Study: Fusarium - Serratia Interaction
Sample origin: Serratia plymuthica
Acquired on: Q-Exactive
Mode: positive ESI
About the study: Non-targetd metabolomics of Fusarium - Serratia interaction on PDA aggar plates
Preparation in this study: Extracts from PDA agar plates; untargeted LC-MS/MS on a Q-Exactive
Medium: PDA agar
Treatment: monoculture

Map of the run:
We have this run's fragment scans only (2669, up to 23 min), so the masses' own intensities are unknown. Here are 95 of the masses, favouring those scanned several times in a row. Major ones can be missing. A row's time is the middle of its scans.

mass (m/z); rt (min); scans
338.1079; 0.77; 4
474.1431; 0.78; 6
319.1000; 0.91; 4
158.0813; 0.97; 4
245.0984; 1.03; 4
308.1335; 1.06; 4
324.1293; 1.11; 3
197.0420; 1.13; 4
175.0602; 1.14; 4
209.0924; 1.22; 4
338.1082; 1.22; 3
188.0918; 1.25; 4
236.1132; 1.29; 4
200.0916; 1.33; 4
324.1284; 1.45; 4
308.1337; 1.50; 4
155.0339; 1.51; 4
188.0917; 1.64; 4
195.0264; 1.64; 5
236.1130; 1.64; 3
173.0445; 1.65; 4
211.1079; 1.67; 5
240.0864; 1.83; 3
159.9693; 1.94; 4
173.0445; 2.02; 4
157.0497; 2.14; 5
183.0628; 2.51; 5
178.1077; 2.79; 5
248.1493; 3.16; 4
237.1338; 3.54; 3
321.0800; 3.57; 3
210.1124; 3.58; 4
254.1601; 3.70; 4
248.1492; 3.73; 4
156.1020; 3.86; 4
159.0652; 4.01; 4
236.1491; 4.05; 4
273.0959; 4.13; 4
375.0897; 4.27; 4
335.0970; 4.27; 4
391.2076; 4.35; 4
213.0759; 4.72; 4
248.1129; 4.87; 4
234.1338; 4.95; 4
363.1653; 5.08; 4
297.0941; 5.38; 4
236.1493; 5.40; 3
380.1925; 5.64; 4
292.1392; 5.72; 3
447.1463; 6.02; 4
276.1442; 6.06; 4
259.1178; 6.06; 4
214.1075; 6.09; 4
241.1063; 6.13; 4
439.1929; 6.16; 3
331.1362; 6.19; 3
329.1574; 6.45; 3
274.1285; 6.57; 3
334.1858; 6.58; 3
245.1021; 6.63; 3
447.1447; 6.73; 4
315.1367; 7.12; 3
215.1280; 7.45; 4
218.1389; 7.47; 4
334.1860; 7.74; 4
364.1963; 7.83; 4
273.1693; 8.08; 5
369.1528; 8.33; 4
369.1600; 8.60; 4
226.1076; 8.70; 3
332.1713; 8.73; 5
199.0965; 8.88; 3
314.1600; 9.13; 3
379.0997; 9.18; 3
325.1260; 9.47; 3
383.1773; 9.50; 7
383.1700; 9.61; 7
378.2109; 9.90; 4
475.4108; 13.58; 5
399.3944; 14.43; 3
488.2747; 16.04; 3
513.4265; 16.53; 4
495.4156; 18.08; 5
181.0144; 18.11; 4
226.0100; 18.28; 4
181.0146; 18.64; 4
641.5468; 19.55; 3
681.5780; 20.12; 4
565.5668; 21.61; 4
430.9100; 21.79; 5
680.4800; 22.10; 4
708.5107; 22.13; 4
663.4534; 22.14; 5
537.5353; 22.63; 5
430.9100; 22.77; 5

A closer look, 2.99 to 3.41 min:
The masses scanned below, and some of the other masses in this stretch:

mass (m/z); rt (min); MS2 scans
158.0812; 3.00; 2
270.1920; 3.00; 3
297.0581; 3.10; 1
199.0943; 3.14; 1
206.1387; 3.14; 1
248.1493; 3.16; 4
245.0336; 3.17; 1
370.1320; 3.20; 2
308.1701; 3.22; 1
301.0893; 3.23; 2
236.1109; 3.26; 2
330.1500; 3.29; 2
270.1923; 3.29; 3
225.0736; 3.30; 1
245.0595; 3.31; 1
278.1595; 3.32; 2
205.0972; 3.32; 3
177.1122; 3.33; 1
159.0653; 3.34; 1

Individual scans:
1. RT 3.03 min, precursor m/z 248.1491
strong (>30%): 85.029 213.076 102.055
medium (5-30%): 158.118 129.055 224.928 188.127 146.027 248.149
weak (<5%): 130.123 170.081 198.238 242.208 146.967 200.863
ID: Likely formula C11H21NO5 ([M+H]+, ion C11H22NO5+). (p = 0.72).
Assigned peaks:
m/z 85.029 C4H5O2+
m/z 102.055 C4H8NO2+
m/z 129.055 C6H9O3+
m/z 130.123 C7H16NO+
m/z 158.118 C8H16NO2+
m/z 188.127 C9H18NO3+
m/z 248.149 C11H22NO5+ precursor

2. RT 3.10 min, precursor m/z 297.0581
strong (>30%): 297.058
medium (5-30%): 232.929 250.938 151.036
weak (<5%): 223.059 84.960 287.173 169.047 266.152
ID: Ion formula probably C11H14NaO8+. Possibly formed in the source.

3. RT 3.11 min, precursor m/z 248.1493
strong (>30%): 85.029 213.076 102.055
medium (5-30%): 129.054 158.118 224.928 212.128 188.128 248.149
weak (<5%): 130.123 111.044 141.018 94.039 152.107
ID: Likely formula C11H21NO5 ([M+H]+, ion C11H22NO5+). (p = 0.72).
Assigned peaks:
m/z 85.029 C4H5O2+
m/z 102.055 C4H8NO2+
m/z 129.054 C6H9O3+
m/z 130.123 C7H16NO+
m/z 158.118 C8H16NO2+
m/z 188.128 C9H18NO3+
m/z 212.128 C11H18NO3+
m/z 248.149 C11H22NO5+ precursor

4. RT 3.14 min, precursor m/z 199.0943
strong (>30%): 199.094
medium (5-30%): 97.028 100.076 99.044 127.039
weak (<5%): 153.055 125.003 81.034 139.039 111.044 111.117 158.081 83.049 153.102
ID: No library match. No confident formula. Fragments with one fitting formula: 158.081 C7H12NO3+, 153.055 C8H9O3+, 139.039 C7H7O3+.

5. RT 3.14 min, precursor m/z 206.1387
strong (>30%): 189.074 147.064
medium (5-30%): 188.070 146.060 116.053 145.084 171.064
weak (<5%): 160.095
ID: Ion formula C9H20NO4+; adduct and structure open. A better scan would help confirm this. Much of the strong signal is not assigned to this ion.

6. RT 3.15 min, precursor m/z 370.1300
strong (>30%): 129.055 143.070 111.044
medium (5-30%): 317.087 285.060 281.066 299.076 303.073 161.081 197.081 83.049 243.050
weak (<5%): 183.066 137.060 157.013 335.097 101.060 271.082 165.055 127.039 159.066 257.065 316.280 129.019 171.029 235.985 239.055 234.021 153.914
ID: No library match. No confident formula. Fragments with one fitting formula: 143.070 C7H11O3+, 83.049 C5H7O+.

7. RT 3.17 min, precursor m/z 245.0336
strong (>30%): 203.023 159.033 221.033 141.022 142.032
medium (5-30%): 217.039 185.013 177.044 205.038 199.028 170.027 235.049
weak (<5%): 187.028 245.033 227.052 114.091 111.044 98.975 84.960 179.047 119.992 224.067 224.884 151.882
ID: Likely calcium adduct ion: CaC8H13O6+. (p = 0.90)

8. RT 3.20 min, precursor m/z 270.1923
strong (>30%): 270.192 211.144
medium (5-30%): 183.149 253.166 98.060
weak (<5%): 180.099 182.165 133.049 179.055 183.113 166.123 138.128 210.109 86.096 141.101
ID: [M+H]+ of C12H23N5O2; a weak lead is cyclo(L-Leu-Arg), CC(C)CC1NC(=O)C(CCCNC(=N)N)NC1=O or something close to it. (p = 0.51). Class: Carboxylic acids and derivatives.
Assigned peaks:
m/z 98.060 C5H8NO+
m/z 183.149 C10H19N2O+
m/z 211.144 C11H19N2O2+
m/z 253.166 C12H21N4O2+
m/z 270.192 C12H24N5O2+ precursor
Ranked candidates for C12H23N5O2 [M+H]+:
cyclo(L-Leu-Arg), CC(C)CC1NC(=O)C(CCCNC(=N)N)NC1=O: 0.36
CCC(C)C1NC(=O)C(CCCNC(=N)N)NC1=O (in silico): 0.08
not listed: 0.56

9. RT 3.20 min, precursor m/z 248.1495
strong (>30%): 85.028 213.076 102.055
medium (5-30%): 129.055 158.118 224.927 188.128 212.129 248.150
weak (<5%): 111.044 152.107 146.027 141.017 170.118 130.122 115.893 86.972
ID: Likely formula C11H21NO5 ([M+H]+, ion C11H22NO5+). (p = 0.72).
Assigned peaks:
m/z 85.028 C4H5O2+
m/z 102.055 C4H8NO2+
m/z 111.044 C6H7O2+
m/z 129.055 C6H9O3+
m/z 152.107 C9H14NO+
m/z 158.118 C8H16NO2+
m/z 188.128 C9H18NO3+
m/z 212.129 C11H18NO3+
m/z 248.150 C11H22NO5+ precursor

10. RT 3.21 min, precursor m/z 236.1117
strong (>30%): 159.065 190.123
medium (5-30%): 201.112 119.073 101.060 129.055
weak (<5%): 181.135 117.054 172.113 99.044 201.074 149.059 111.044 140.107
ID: Tentatively triacetin, CC(=O)OCC(COC(C)=O)OC(C)=O (C9H14O6, [M+NH4]+). A better scan would help confirm this. (p = 0.58).
Assigned peaks:
m/z 101.060 C5H9O2+
m/z 129.055 C6H9O3+
m/z 159.065 C7H11O4+
Ranked candidates for C9H14O6 [M+NH4]+:
triacetin, CC(=O)OCC(COC(C)=O)OC(C)=O: 0.58
not listed: 0.42

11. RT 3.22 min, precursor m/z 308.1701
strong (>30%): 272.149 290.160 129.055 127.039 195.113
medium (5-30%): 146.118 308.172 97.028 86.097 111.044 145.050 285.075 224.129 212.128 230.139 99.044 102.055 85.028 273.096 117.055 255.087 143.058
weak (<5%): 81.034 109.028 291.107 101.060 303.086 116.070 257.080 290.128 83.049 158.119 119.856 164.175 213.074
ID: Likely formula C13H25NO7 ([M+H]+, ion C13H26NO7+). (p = 0.85).
Assigned peaks:
m/z 81.034 C5H5O+
m/z 85.028 C4H5O2+
m/z 86.097 C5H12N+
m/z 97.028 C5H5O2+
m/z 99.044 C5H7O2+
m/z 101.060 C5H9O2+
m/z 102.055 C4H8NO2+
m/z 109.028 C6H5O2+
m/z 111.044 C6H7O2+
m/z 116.070 C5H10NO2+
m/z 117.055 C5H9O3+
m/z 127.039 C6H7O3+
m/z 129.055 C6H9O3+
m/z 145.050 C6H9O4+
m/z 146.118 C7H16NO2+
m/z 212.128 C11H18NO3+
m/z 224.129 C12H18NO3+
m/z 230.139 C11H20NO4+
m/z 272.149 C13H22NO5+
m/z 290.160 C13H24NO6+
m/z 308.172 C13H26NO7+ precursor

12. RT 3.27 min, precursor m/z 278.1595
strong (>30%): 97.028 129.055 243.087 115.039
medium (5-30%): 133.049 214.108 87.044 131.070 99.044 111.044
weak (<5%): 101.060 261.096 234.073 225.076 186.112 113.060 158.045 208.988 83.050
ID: Ion formula probably C12H24NO6+. This ion alone may not settle the call. (p = 0.65).
Assigned peaks:
m/z 87.044 C4H7O2+
m/z 97.028 C5H5O2+
m/z 99.044 C5H7O2+
m/z 101.060 C5H9O2+
m/z 111.044 C6H7O2+
m/z 115.039 C5H7O3+
m/z 129.055 C6H9O3+
m/z 131.070 C6H11O3+
m/z 133.049 C5H9O4+
m/z 214.108 C10H16NO4+

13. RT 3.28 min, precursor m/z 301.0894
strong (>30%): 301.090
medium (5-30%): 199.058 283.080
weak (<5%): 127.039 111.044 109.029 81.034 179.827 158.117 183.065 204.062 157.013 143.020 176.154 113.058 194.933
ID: Likely formula C11H18O8 ([M+Na]+, ion C11H18NaO8+). A better scan would help confirm this. (p = 0.86).
Assigned peaks:
m/z 81.034 C5H5O+
m/z 109.029 C6H5O2+
m/z 111.044 C6H7O2+
m/z 113.058 C4H10NaO2+
m/z 127.039 C6H7O3+
m/z 157.013 C6H5O5+
m/z 183.065 C9H11O4+
m/z 199.058 C7H12NaO5+
m/z 283.080 C11H16NaO7+
m/z 301.090 C11H18NaO8+ precursor

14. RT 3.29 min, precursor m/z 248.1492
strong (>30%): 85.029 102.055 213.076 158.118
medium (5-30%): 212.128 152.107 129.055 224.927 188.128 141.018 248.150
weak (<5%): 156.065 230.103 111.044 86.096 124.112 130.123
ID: Likely formula C11H21NO5 ([M+H]+, ion C11H22NO5+). (p = 0.72).
Assigned peaks:
m/z 85.029 C4H5O2+
m/z 86.096 C5H12N+
m/z 102.055 C4H8NO2+
m/z 111.044 C6H7O2+
m/z 124.112 C8H14N+
m/z 129.055 C6H9O3+
m/z 130.123 C7H16NO+
m/z 152.107 C9H14NO+
m/z 158.118 C8H16NO2+
m/z 188.128 C9H18NO3+
m/z 212.128 C11H18NO3+
m/z 248.150 C11H22NO5+ precursor

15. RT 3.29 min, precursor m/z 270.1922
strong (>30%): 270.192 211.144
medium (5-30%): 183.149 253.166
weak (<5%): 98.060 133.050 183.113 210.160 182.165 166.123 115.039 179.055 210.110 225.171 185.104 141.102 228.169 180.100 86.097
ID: [M+H]+ of C12H23N5O2; a weak lead is cyclo(L-Leu-Arg), CC(C)CC1NC(=O)C(CCCNC(=N)N)NC1=O or something close to it. (p = 0.50). Class: Carboxylic acids and derivatives.
Assigned peaks:
m/z 98.060 C5H8NO+
m/z 182.165 C10H20N3+
m/z 183.113 C9H15N2O2+
m/z 183.149 C10H19N2O+
m/z 210.160 C11H20N3O+
m/z 211.144 C11H19N2O2+
m/z 253.166 C12H21N4O2+
m/z 270.192 C12H24N5O2+ precursor
Ranked candidates for C12H23N5O2 [M+H]+:
cyclo(L-Leu-Arg), CC(C)CC1NC(=O)C(CCCNC(=N)N)NC1=O: 0.24
CCC(C)C1NC(=O)C(CCCNC(=N)N)NC1=O (in silico): 0.08
not listed: 0.68

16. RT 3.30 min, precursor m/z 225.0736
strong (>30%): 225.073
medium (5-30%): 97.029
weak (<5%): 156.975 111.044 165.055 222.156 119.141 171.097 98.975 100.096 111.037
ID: Likely formula C9H14O5 ([M+Na]+, ion C9H14NaO5+). This ion alone may not settle the call. (p = 0.92).
Assigned peaks:
m/z 97.029 C5H5O2+
m/z 111.044 C6H7O2+
m/z 165.055 C9H9O3+
m/z 225.073 C9H14NaO5+ precursor

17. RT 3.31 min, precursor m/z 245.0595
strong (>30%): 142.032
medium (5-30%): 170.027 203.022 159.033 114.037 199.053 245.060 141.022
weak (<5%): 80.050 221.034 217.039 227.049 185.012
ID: Likely formula C9H12N2O4S ([M+H]+, ion C9H13N2O4S+). (p = 0.94). Class: Carboxylic acids and derivatives.
Assigned peaks:
m/z 80.050 C5H6N+
m/z 114.037 C5H8NS+
m/z 141.022 C3H9O4S+
m/z 142.032 C6H8NOS+
m/z 170.027 C7H8NO2S+
m/z 199.053 C8H11N2O2S+
m/z 245.060 C9H13N2O4S+ precursor
Ranked candidates for C9H12N2O4S [M+H]+:
O=C(O)CNC(=O)C1CSC2CCC(=O)N21 (in silico): 0.10
O=C(O)CNC(=O)C12CCC(=O)N1CCS2 (in silico): 0.05
not listed: 0.85

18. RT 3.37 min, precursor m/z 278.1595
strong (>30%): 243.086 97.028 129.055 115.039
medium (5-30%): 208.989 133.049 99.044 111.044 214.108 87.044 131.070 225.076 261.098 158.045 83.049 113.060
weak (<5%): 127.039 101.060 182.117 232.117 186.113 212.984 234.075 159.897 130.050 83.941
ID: Ion formula C12H24NO6+; adduct and structure open. This ion alone may not settle the call. (p = 0.93).
Assigned peaks:
m/z 83.049 C5H7O+
m/z 87.044 C4H7O2+
m/z 97.028 C5H5O2+
m/z 99.044 C5H7O2+
m/z 101.060 C5H9O2+
m/z 111.044 C6H7O2+
m/z 113.060 C6H9O2+
m/z 115.039 C5H7O3+
m/z 127.039 C6H7O3+
m/z 129.055 C6H9O3+
m/z 131.070 C6H11O3+
m/z 133.049 C5H9O4+
m/z 182.117 C10H16NO2+
m/z 214.108 C10H16NO4+
m/z 232.117 C10H18NO5+

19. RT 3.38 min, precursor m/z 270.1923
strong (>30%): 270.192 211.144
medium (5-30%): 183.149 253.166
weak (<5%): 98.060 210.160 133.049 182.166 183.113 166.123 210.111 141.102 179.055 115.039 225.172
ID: [M+H]+ of C12H23N5O2; a weak lead is cyclo(L-Leu-Arg), CC(C)CC1NC(=O)C(CCCNC(=N)N)NC1=O or something close to it. (p = 0.51).
Assigned peaks:
m/z 98.060 C5H8NO+
m/z 183.149 C10H19N2O+
m/z 211.144 C11H19N2O2+
m/z 253.166 C12H21N4O2+
m/z 270.192 C12H24N5O2+ precursor
Ranked candidates for C12H23N5O2 [M+H]+:
cyclo(L-Leu-Arg), CC(C)CC1NC(=O)C(CCCNC(=N)N)NC1=O: 0.36
CCC(C)C1NC(=O)C(CCCNC(=N)N)NC1=O (in silico): 0.08
not listed: 0.56

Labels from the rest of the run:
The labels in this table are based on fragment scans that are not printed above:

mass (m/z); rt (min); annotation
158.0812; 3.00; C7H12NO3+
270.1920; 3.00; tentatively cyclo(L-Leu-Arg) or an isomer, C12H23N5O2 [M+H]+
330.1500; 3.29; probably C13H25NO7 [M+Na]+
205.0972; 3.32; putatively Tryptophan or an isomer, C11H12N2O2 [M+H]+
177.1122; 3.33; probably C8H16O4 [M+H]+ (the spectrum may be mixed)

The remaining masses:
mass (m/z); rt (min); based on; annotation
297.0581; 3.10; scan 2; tentatively C11H14NaO8+
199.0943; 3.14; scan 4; unknown
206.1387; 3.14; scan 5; probably C9H20NO4+ (the spectrum may be mixed)
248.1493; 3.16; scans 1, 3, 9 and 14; probably C11H21NO5 [M+H]+
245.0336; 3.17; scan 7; probably a calcium adduct ion
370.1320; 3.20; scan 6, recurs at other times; unknown (perhaps background, or a peak's tail)
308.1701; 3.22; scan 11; probably C13H25NO7 [M+H]+
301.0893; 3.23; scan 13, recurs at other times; probably C11H18O8 [M+Na]+ (perhaps background, or a peak's tail)
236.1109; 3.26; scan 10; tentatively triacetin, C9H14O6 [M+NH4]+
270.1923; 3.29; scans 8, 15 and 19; tentatively cyclo(L-Leu-Arg) or an isomer, C12H23N5O2 [M+H]+
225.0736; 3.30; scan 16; probably C9H14O5 [M+Na]+
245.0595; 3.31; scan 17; probably C9H12N2O4S [M+H]+
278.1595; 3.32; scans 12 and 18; tentatively C12H24NO6+
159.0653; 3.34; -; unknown